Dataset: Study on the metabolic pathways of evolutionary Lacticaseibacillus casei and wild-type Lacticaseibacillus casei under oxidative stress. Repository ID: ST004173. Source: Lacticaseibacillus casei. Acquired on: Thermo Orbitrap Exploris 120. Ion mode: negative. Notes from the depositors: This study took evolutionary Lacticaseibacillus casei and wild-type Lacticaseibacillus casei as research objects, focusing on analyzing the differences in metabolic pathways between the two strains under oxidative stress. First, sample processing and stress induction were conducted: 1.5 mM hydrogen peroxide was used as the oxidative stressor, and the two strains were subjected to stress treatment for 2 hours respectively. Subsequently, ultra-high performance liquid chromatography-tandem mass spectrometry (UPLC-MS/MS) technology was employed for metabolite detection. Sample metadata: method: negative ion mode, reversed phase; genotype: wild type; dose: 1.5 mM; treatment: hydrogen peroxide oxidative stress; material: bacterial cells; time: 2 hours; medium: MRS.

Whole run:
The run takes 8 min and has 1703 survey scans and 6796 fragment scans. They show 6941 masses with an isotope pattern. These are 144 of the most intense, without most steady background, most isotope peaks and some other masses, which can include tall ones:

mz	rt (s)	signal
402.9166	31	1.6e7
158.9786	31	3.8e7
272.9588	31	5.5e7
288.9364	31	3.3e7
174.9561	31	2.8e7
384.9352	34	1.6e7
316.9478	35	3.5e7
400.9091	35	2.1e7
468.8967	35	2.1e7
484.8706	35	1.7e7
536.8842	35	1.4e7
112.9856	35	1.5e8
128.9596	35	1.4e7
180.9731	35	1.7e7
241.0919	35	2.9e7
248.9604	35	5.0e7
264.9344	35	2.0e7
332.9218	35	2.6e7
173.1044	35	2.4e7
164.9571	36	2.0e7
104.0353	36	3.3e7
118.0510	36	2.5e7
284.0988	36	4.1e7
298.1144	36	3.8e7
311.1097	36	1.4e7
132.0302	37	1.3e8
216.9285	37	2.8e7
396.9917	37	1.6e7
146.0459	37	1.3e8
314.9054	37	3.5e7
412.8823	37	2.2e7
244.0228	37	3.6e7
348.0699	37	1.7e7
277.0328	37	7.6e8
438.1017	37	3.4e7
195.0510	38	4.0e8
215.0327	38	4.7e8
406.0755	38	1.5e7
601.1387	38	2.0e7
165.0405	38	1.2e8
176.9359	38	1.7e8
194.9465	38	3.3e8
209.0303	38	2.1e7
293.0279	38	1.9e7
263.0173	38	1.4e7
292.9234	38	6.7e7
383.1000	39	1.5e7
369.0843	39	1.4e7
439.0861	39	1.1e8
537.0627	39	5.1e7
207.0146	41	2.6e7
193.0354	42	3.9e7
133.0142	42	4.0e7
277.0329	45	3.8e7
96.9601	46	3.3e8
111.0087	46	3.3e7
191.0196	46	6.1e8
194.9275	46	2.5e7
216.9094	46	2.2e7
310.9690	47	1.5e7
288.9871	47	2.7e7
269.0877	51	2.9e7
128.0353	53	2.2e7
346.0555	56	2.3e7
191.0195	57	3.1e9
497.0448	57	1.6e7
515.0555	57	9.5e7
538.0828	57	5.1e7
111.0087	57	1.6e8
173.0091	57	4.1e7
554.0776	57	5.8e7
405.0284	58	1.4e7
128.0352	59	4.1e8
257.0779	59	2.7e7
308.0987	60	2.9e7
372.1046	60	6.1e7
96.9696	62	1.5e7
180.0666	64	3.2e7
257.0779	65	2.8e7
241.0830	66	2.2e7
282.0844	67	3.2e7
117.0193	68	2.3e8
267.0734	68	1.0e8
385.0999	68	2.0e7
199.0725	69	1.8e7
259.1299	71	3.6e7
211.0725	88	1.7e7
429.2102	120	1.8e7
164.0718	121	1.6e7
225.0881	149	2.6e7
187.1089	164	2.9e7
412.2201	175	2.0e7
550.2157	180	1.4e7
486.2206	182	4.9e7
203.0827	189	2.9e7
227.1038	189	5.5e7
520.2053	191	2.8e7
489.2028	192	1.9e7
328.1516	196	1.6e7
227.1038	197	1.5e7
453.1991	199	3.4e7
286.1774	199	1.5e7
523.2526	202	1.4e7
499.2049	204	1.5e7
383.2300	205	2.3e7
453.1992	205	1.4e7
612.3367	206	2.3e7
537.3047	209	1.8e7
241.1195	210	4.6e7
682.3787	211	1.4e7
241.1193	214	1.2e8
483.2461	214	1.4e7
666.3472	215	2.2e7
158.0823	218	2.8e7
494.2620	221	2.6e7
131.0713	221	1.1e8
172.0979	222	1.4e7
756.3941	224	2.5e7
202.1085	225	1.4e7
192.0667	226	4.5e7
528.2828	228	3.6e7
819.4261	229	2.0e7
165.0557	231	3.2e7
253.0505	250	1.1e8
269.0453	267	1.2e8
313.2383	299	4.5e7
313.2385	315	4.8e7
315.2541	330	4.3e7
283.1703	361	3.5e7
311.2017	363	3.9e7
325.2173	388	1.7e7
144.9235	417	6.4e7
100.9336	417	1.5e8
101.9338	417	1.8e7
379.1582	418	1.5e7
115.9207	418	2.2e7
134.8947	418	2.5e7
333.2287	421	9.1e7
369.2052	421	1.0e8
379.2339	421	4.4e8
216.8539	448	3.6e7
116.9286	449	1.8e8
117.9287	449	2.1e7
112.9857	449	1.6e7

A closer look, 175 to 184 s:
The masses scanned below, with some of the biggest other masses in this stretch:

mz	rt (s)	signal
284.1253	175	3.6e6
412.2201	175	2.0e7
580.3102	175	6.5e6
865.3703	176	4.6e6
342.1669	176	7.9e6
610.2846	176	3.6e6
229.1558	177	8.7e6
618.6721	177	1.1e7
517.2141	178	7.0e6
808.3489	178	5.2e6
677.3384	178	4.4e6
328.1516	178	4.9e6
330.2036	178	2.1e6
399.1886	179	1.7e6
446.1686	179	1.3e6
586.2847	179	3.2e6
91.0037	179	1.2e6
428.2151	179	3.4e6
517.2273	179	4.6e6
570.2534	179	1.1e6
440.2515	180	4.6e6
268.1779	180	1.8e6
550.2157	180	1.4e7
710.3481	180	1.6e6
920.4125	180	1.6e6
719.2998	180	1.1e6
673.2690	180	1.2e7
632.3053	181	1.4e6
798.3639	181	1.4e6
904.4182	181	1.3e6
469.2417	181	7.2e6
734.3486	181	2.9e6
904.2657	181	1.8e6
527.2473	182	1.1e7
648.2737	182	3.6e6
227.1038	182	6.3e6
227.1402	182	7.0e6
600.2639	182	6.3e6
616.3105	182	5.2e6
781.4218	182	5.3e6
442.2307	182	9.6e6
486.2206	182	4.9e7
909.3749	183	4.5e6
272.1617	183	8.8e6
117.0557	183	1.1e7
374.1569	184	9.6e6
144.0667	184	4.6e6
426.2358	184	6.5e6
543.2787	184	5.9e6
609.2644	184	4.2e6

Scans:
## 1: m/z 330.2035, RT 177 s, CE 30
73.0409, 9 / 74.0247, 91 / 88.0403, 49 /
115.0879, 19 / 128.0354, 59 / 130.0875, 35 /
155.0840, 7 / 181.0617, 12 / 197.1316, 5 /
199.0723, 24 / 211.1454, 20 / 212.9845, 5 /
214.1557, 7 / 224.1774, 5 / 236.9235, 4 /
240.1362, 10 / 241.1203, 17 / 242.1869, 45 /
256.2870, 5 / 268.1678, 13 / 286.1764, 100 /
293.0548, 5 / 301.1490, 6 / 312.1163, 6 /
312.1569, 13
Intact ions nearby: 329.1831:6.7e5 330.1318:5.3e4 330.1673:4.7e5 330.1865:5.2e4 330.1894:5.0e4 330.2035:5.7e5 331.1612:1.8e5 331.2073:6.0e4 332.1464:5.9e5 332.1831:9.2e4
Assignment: Ion C15H28N3O5-, likely [M-H]- of C15H29N3O5; structure open. Estimated probability 0.99.
Peaks: m/z 73.0409 C2H5N2O-; m/z 74.0247 C2H4NO2-; m/z 88.0403 C3H6NO2-; m/z 115.0879 C5H11N2O-; m/z 128.0354 C5H6NO3-; m/z 130.0875 C6H12NO2-; m/z 181.0617 C8H9N2O3-; m/z 199.0723 C8H11N2O4-; m/z 211.1454 C11H19N2O2-; m/z 214.1557 C10H20N3O2-; m/z 224.1774 C12H22N3O-; m/z 240.1362 C11H18N3O3- loss of C4H10O2; m/z 241.1203 C11H17N2O4- loss of C4H11NO; m/z 242.1869 C12H24N3O2- loss of C3H4O3; m/z 286.1764 C13H24N3O4- loss of C2H4O

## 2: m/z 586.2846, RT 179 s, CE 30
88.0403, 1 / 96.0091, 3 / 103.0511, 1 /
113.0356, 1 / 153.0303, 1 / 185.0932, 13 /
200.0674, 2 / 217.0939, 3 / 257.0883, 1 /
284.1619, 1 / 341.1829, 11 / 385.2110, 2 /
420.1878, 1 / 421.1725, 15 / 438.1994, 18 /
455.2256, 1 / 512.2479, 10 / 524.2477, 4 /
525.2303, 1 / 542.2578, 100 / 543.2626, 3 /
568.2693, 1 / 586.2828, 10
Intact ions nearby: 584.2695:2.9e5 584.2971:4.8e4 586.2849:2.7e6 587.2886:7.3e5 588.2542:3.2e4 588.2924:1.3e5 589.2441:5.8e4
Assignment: Ion C24H40N7O10-, likely [M-H]- of C24H41N7O10; structure open. Estimated probability 0.99.
Peaks: m/z 185.0932 C8H13N2O3-; m/z 341.1829 C15H25N4O5-; m/z 421.1725 C19H25N4O7-; m/z 438.1994 C19H28N5O7-; m/z 512.2479 C21H34N7O8- loss of C3H6O2; m/z 524.2477 C22H34N7O8- loss of C2H6O2; m/z 542.2578 C22H36N7O9- loss of C2H4O; m/z 586.2828 C24H40N7O10- precursor
Ranked candidates for C24H41N7O10 [M-H]-: CC(NC(=O)C1CCCN1C(=O)C(NC(=O)C(NC(=O)C(CC(N)=O)NC(=O)C(N)CO)C(C)O)C(C)C)C(=O)O (in silico): 0.12; something else: 0.88

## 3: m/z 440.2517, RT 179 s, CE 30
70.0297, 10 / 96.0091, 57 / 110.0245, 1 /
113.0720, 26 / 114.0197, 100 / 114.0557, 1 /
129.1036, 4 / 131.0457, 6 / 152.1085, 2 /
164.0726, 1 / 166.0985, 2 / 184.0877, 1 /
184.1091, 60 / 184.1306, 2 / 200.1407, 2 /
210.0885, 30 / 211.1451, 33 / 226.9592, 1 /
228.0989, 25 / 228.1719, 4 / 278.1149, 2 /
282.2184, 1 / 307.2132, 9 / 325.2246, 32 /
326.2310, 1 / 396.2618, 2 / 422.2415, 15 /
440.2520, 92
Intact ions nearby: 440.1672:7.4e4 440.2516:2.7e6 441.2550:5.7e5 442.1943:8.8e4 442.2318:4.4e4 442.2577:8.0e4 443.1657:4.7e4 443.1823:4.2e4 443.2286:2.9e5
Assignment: Composition C20H34N5O6-; not identified further. Estimated probability 1.00.
Peaks: m/z 70.0297 C3H4NO-; m/z 96.0091 C4H2NO2-; m/z 113.0720 C5H9N2O-; m/z 114.0197 C4H4NO3-; m/z 131.0457 C4H7N2O3-; m/z 184.1091 C8H14N3O2-; m/z 210.0885 C9H12N3O3-; m/z 211.1451 C11H19N2O2-; m/z 228.0989 C9H14N3O4-; m/z 325.2246 C16H29N4O3-; m/z 422.2415 C20H32N5O5- loss of H2O; m/z 440.2520 C20H34N5O6- precursor

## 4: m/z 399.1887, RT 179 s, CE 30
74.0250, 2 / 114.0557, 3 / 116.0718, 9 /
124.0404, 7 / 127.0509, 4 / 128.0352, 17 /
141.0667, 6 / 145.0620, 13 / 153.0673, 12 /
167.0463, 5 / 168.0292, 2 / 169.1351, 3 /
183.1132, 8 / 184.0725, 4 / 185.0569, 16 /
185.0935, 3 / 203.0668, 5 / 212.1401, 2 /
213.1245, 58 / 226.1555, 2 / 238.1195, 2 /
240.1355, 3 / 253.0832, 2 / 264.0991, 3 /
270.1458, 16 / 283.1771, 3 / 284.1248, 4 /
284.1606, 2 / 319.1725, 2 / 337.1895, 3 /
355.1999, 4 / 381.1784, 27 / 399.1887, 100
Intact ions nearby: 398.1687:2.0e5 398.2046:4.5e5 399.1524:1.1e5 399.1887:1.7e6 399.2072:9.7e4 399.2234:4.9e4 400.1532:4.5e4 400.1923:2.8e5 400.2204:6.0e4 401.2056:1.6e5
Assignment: Composition C17H27N4O7-; not identified further. Estimated probability 1.00.
Peaks: m/z 114.0557 C5H8NO2-; m/z 116.0718 C5H10NO2-; m/z 124.0404 C6H6NO2-; m/z 127.0509 C5H7N2O2-; m/z 128.0352 C5H6NO3-; m/z 141.0667 C6H9N2O2-; m/z 145.0620 C5H9N2O3-; m/z 153.0673 C7H9N2O2-; m/z 167.0463 C7H7N2O3-; m/z 169.1351 C9H17N2O-; m/z 183.1132 C9H15N2O2-; m/z 184.0725 C7H10N3O3-; m/z 185.0569 C7H9N2O4-; m/z 185.0935 C8H13N2O3-; m/z 203.0668 C7H11N2O5-; m/z 213.1245 C10H17N2O3-; m/z 240.1355 C11H18N3O3-; m/z 253.0832 C11H13N2O5-; m/z 264.0991 C12H14N3O4-; m/z 270.1458 C12H20N3O4-; m/z 284.1248 C12H18N3O5-; m/z 381.1784 C17H25N4O6- loss of H2O; m/z 399.1887 C17H27N4O7- precursor

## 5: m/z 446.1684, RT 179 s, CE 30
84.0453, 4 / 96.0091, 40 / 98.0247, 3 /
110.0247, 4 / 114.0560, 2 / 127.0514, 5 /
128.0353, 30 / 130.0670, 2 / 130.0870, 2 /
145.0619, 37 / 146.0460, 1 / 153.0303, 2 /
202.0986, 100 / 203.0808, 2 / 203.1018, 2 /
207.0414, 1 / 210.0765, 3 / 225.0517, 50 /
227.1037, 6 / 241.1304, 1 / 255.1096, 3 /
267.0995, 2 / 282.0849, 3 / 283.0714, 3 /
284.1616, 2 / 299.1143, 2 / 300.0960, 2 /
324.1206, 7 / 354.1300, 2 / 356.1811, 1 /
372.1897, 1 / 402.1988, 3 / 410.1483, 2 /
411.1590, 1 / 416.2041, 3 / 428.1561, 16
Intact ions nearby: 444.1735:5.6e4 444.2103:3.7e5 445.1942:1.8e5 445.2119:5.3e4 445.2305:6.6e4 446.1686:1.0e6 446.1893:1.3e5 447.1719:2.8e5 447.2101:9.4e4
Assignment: Ion C20H24N5O7-, likely [M-H]- of C20H25N5O7; structure open. Estimated probability 0.99. Likely class: Polypeptides.
Peaks: m/z 84.0453 C4H6NO-; m/z 96.0091 C4H2NO2-; m/z 127.0514 C5H7N2O2-; m/z 128.0353 C5H6NO3-; m/z 145.0619 C5H9N2O3-; m/z 202.0986 C11H12N3O-; m/z 225.0517 C9H9N2O5-; m/z 227.1037 C10H15N2O4-; m/z 324.1206 C14H18N3O6-
Ranked candidates for C20H25N5O7 [M-H]-: NC(=O)CCC(NC(=O)C(CC(=O)O)NC(=O)C(N)Cc1c[nH]c2ccccc12)C(=O)O: 0.47; something else: 0.53

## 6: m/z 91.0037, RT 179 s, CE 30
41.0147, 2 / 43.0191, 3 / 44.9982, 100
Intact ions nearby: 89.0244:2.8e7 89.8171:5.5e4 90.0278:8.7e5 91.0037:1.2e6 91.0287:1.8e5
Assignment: Composition C2H3O4-; not identified further. This scan alone may not settle the call. Estimated probability 0.94.
Peaks: m/z 44.9982 CHO2- loss of CH2O2

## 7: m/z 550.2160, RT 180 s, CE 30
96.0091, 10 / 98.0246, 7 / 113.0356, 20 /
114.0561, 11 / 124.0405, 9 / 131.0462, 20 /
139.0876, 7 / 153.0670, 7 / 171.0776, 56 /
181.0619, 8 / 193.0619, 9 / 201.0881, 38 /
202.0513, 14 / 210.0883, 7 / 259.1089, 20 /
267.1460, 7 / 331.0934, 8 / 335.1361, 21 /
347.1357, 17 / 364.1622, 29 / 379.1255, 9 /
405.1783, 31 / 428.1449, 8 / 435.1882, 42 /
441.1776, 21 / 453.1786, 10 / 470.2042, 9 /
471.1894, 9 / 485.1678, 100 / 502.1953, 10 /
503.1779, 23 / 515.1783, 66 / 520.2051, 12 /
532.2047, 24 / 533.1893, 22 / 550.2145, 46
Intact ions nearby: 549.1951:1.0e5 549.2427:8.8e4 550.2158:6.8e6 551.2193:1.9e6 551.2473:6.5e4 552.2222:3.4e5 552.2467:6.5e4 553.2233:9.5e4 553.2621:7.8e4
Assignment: Tentatively CC(NC(=O)C(N)CC(=O)O)C(=O)NC(Cc1ccc(O)cc1)C(=O)N1CCCC1C(=O)NC(CO)C(=O)O or a related isomer (C24H33N5O10, [M-H]-). Estimated probability 0.52.
Peaks: m/z 96.0091 C4H2NO2-; m/z 98.0246 C4H4NO2-; m/z 113.0356 C4H5N2O2-; m/z 114.0561 C5H8NO2-; m/z 124.0405 C6H6NO2-; m/z 131.0462 C4H7N2O3-; m/z 139.0876 C7H11N2O-; m/z 153.0670 C7H9N2O2-; m/z 171.0776 C7H11N2O3-; m/z 181.0619 C8H9N2O3-; m/z 193.0619 C9H9N2O3-; m/z 201.0881 C8H13N2O4-; m/z 202.0513 C11H8NO3-; m/z 210.0883 C9H12N3O3-; m/z 259.1089 C14H15N2O3-; m/z 267.1460 C12H19N4O3-; m/z 331.0934 C16H15N2O6-; m/z 335.1361 C15H19N4O5-; m/z 347.1357 C16H19N4O5-; m/z 379.1255 C16H19N4O7-; m/z 405.1783 C19H25N4O6-; m/z 435.1882 C20H27N4O7-; m/z 453.1786 C23H25N4O6-; m/z 471.1894 C23H27N4O7- loss of CH5NO3; m/z 485.1678 C23H25N4O8-; m/z 502.1953 C23H28N5O8- loss of CH4O2; m/z 503.1779 C23H27N4O9- loss of CH5NO; m/z 515.1783 C24H27N4O9- loss of H2O + NH3; m/z 520.2051 C23H30N5O9- loss of CH2O; m/z 532.2047 C24H30N5O9- loss of H2O; m/z 533.1893 C24H29N4O10- loss of NH3; m/z 550.2145 C24H32N5O10- precursor
Ranked candidates for C24H33N5O10 [M-H]-: CC(NC(=O)C(N)CC(=O)O)C(=O)NC(Cc1ccc(O)cc1)C(=O)N1CCCC1C(=O)NC(CO)C(=O)O: 0.36; something else: 0.64

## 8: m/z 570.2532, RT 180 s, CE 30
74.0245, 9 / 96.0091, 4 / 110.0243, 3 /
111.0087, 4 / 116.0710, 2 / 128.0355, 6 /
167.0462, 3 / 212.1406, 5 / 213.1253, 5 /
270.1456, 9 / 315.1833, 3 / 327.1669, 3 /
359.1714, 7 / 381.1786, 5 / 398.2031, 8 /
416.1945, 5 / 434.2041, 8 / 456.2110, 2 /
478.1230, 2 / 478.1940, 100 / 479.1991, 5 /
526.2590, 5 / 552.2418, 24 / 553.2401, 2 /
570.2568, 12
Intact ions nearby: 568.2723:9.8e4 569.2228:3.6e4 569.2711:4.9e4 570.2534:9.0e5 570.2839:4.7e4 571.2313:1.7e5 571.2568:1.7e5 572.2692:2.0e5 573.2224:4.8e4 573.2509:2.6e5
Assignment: Ion formula probably C23H36N7O10-. This ion alone may not settle the call. Estimated probability 0.85.
Peaks: m/z 74.0245 C2H4NO2-; m/z 96.0091 C4H2NO2-; m/z 111.0087 C5H3O3-; m/z 128.0355 C5H6NO3-; m/z 212.1406 C10H18N3O2-; m/z 213.1253 C10H17N2O3-; m/z 270.1456 C12H20N3O4-; m/z 381.1786 C17H25N4O6-; m/z 398.2031 C16H32NO10-; m/z 416.1945 C20H26N5O5-; m/z 478.1940 C21H28N5O8- loss of C2H8N2O2; m/z 552.2418 C23H34N7O9- loss of H2O; m/z 570.2568 C23H36N7O10- precursor

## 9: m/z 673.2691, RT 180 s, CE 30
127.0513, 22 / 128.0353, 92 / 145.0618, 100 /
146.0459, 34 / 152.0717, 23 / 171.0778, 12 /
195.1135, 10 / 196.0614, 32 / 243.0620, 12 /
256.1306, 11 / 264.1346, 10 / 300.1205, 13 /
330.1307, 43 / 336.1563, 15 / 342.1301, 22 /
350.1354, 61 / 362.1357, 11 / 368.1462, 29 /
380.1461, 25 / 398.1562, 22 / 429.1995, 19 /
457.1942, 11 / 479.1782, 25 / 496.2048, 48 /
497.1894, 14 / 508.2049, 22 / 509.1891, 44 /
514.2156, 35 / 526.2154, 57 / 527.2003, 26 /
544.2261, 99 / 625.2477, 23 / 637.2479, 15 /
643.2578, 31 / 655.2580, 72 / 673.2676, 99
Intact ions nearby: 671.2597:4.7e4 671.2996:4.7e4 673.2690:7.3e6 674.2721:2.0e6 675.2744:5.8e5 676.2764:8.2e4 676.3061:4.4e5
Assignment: Ion C27H41N6O14-, likely [M-H]- of C27H42N6O14; structure open. Estimated probability 0.95.
Peaks: m/z 127.0513 C5H7N2O2-; m/z 128.0353 C5H6NO3-; m/z 145.0618 C5H9N2O3-; m/z 146.0459 C5H8NO4-; m/z 152.0717 C8H10NO2-; m/z 171.0778 C7H11N2O3-; m/z 195.1135 C10H15N2O2-; m/z 196.0614 C9H10NO4-; m/z 243.0620 C9H11N2O6-; m/z 256.1306 C11H18N3O4-; m/z 264.1346 C13H18N3O3-; m/z 300.1205 C12H18N3O6-; m/z 330.1307 C13H20N3O7-; m/z 336.1563 C16H22N3O5-; m/z 342.1301 C14H20N3O7-; m/z 350.1354 C16H20N3O6-; m/z 362.1357 C17H20N3O6-; m/z 368.1462 C16H22N3O7-; m/z 380.1461 C17H22N3O7-; m/z 398.1562 C17H24N3O8-; m/z 429.1995 C18H29N4O8-; m/z 457.1942 C19H29N4O9-; m/z 497.1894 C21H29N4O10-; m/z 509.1891 C22H29N4O10-; m/z 527.2003 C22H31N4O11-; m/z 544.2261 C22H34N5O11-; m/z 625.2477 C26H37N6O12- loss of CH4O2; m/z 637.2479 C27H37N6O12- loss of 2 H2O; m/z 643.2578 C26H39N6O13- loss of CH2O; m/z 655.2580 C27H39N6O13- loss of H2O; m/z 673.2676 C27H41N6O14- precursor

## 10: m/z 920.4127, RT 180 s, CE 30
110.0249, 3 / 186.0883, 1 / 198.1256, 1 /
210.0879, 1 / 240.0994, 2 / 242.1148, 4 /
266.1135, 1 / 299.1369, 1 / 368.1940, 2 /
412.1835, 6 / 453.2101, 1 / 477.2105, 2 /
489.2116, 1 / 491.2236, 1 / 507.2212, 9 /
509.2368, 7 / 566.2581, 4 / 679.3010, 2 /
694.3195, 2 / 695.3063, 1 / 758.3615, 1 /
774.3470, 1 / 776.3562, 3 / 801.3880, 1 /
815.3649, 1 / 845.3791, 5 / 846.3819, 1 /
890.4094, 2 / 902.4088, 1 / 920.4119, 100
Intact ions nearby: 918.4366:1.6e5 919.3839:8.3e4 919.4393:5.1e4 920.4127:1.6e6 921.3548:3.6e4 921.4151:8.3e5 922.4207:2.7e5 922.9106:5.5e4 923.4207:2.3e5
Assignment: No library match. Formula: undetermined. Losses from the precursor: C2H5NO2 to 845.3791. By mass alone: 110.0249 C5H4NO2-.

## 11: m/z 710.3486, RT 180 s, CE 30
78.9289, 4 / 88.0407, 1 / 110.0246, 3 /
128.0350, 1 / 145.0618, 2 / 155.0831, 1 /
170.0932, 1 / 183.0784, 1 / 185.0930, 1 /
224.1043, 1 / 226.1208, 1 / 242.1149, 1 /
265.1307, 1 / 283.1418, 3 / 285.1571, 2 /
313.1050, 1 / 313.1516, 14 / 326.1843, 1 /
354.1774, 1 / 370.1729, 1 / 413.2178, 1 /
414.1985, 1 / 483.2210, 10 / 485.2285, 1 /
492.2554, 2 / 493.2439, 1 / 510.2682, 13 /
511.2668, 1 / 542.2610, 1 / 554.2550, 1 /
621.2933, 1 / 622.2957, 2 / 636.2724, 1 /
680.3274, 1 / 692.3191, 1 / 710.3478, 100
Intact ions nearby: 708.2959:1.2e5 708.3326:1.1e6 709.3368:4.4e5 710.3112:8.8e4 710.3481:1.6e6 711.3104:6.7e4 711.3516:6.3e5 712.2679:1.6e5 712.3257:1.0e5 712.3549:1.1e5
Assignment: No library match. Formula candidates: C36H46F2N7O6-, score 0.52; C39H45FN7O5-, score 0.44. If right, neutral C36H47F2N7O6, [M-H]-. Assuming C36H46F2N7O6-: peaks explained: 414.1985 C26H25FN3O-, 354.1774 C15H24N5O5-, 265.1307 C12H17N4O3-, 226.1208 C7H17FN3O4-, 185.0930 C8H13N2O3-, 170.0932 C7H12N3O2-, 145.0618 C5H9N2O3-, 128.0350 C5H6NO3-, 110.0246 C5H4NO2-, 88.0407 C3H6NO2-.

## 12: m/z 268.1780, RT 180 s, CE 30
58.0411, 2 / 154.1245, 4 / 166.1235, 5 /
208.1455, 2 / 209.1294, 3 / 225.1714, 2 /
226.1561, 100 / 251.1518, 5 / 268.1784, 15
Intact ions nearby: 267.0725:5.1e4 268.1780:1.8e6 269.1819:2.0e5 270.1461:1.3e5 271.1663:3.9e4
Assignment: Ion C12H22N5O2-, likely [M-H]- of C12H23N5O2; structure open. Estimated probability 0.99. Likely class: Carboxylic acids and derivatives.
Peaks: m/z 154.1245 C9H16NO-; m/z 166.1235 C10H16NO-; m/z 226.1561 C11H20N3O2- loss of CH2N2; m/z 251.1518 C12H19N4O2- loss of NH3; m/z 268.1784 C12H22N5O2- precursor
Ranked candidates for C12H23N5O2 [M-H]-: cyclo(L-Leu-Arg), CC(C)CC1NC(=O)C(CCCNC(=N)N)NC1=O: 0.10; 2-[3-(5-acetyl-1-ethyl-3-oxopiperazin-2-yl)propyl]guanidine, CCN1CC(C(C)=O)NC(=O)C1CCCN=C(N)N: 0.04; something else: 0.86

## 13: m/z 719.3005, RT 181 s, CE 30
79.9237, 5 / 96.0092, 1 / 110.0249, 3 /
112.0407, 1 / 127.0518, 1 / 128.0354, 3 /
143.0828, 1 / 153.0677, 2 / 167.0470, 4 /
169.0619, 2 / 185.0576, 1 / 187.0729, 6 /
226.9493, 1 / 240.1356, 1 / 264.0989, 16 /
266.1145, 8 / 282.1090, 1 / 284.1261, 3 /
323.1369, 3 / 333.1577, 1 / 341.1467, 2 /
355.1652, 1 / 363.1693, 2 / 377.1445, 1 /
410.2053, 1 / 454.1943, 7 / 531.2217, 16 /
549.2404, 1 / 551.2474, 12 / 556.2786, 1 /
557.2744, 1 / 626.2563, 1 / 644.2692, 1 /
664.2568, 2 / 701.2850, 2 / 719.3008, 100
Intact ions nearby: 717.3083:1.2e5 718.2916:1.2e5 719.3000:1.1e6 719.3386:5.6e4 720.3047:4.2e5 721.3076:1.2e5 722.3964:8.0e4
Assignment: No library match. Formula: undetermined. By mass alone: 169.0619 C7H9N2O3-, 143.0828 C6H11N2O2-, 128.0354 C5H6NO3-, 127.0518 C5H7N2O2-, 112.0407 C5H6NO2-, 110.0249 C5H4NO2-, 96.0092 C4H2NO2-.

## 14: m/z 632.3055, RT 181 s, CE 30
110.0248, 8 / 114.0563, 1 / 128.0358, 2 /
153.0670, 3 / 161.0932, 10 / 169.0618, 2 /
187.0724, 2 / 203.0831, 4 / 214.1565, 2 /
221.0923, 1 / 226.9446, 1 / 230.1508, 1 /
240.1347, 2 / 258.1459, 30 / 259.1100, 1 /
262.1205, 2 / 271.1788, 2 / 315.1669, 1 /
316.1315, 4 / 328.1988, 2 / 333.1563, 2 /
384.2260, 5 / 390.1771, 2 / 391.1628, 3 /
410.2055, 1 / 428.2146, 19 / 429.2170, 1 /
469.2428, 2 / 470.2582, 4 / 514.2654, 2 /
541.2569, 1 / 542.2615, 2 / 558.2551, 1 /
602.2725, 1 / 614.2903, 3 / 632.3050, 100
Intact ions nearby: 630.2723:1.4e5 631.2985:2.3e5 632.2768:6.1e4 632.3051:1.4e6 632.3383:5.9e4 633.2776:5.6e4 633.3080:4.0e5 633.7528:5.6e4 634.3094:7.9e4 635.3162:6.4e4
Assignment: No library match. Formula candidates: C29H42N7O9-, score 0.18. By mass alone: 169.0618 C7H9N2O3-, 161.0932 C6H13N2O3-, 153.0670 C7H9N2O2-, 110.0248 C5H4NO2-.

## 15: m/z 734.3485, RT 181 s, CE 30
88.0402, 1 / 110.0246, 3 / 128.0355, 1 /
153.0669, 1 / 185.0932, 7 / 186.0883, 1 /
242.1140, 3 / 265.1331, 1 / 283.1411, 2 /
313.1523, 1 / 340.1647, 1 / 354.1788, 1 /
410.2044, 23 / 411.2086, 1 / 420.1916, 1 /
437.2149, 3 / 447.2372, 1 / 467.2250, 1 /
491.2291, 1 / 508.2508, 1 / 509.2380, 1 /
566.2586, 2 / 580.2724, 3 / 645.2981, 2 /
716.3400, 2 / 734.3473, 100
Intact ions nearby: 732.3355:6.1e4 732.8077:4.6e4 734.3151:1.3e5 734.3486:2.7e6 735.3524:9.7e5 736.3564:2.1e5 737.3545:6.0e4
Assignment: Ion formula probably C32H48N9O11-. Estimated probability 0.53.
Peaks: m/z 88.0402 C3H6NO2-; m/z 110.0246 C5H4NO2-; m/z 153.0669 C7H9N2O2-; m/z 185.0932 C8H13N2O3-; m/z 186.0883 C7H12N3O3-; m/z 242.1140 C10H16N3O4-; m/z 283.1411 C12H19N4O4-; m/z 340.1647 C15H18N9O-; m/z 508.2508 C21H38N3O11-; m/z 566.2586 C24H36N7O9-; m/z 580.2724 C25H38N7O9-; m/z 734.3473 C32H48N9O11- precursor

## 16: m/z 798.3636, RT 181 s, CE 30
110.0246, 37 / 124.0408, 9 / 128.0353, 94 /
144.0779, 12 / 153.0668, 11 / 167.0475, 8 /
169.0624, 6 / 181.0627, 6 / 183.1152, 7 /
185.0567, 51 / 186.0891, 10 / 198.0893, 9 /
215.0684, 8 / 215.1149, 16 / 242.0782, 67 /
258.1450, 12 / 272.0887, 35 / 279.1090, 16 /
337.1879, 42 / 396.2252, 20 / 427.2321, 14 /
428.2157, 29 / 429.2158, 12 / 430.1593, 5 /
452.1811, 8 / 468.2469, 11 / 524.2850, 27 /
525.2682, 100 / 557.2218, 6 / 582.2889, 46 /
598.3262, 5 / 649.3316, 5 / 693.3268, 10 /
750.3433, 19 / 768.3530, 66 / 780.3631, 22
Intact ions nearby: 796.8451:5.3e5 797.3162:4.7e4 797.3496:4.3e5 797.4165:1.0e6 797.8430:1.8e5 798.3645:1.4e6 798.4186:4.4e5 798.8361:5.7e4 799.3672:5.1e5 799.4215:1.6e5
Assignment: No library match. Formula: undetermined. Losses from the precursor: CH2O to 768.3530. By mass alone: 153.0668 C7H9N2O2-, 144.0779 C5H10N3O2-, 128.0353 C5H6NO3-, 124.0408 C6H6NO2-, 110.0246 C5H4NO2-.

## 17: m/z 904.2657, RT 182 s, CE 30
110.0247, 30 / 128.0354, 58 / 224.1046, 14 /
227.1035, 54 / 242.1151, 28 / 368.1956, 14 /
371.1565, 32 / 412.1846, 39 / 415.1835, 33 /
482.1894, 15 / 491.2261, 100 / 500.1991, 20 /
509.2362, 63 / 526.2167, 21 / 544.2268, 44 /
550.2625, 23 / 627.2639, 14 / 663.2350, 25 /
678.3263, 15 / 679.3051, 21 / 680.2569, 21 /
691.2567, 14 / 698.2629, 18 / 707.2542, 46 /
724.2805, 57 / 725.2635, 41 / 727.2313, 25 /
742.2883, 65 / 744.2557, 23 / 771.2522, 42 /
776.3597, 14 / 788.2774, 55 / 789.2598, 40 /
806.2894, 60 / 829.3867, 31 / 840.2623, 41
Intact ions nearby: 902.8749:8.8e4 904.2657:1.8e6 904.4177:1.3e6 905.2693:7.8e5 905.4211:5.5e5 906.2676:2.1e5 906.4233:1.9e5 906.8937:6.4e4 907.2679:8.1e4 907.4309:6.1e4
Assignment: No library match. Formula: undetermined. Losses from the precursor: H3PO4 to 806.2894. By mass alone: 128.0354 C5H6NO3-, 110.0247 C5H4NO2-.

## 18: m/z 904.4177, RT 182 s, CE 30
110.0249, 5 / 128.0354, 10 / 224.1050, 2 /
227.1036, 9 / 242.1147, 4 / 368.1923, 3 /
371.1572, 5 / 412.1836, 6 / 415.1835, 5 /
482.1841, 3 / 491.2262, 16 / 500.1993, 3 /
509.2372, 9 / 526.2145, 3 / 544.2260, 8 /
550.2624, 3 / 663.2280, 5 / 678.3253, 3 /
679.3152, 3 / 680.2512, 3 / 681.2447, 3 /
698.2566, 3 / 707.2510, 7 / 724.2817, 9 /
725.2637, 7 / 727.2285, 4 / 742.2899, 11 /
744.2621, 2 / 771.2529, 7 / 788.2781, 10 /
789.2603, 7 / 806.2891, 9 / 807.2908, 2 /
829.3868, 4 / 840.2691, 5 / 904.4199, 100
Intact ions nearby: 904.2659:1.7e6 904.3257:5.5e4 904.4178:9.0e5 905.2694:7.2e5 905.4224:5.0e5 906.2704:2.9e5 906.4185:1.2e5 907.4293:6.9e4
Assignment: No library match. Formula: undetermined. By mass alone: 128.0354 C5H6NO3-, 110.0249 C5H4NO2-. The spectrum may be mixed.

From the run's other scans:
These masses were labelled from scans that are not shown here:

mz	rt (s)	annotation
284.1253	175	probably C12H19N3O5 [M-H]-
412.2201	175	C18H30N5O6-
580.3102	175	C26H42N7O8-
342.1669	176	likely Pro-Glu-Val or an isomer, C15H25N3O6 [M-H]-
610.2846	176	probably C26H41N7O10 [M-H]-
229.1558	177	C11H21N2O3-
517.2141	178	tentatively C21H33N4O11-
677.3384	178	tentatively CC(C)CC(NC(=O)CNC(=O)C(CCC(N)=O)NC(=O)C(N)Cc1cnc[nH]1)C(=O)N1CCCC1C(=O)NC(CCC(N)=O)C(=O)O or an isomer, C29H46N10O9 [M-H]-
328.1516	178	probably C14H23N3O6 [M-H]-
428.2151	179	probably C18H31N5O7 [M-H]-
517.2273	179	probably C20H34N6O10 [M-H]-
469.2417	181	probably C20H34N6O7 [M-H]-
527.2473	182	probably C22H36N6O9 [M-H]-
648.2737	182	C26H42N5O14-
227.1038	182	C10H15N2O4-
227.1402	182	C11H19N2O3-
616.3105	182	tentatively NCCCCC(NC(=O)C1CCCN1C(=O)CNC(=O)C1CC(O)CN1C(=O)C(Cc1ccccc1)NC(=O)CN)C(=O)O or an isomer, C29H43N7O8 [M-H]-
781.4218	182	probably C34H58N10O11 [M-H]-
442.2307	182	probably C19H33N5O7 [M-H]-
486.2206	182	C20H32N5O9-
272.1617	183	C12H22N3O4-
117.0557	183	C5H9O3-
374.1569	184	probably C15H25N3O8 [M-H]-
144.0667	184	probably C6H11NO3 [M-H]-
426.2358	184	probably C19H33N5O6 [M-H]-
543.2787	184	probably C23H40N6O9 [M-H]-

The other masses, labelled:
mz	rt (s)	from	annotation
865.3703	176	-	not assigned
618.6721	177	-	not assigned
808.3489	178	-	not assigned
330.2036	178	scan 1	probably C15H29N3O5 [M-H]-
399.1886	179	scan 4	C17H27N4O7-
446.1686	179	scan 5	probably C20H25N5O7 [M-H]-
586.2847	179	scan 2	probably C24H41N7O10 [M-H]-
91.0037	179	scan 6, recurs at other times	probably C2H3O4- (perhaps background, or a peak's tail)
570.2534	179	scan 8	tentatively C23H36N7O10-
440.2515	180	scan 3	C20H34N5O6-
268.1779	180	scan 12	probably C12H23N5O2 [M-H]-
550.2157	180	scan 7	tentatively CC(NC(=O)C(N)CC(=O)O)C(=O)NC(Cc1ccc(O)cc1)C(=O)N1CCCC1C(=O)NC(CO)C(=O)O or an isomer, C24H33N5O10 [M-H]-
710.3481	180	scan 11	not assigned
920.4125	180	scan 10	not assigned
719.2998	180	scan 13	not assigned
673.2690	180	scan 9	probably C27H42N6O14 [M-H]-
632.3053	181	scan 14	not assigned
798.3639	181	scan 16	not assigned
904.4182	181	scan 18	not assigned
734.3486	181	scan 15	tentatively C32H48N9O11-
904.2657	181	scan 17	not assigned
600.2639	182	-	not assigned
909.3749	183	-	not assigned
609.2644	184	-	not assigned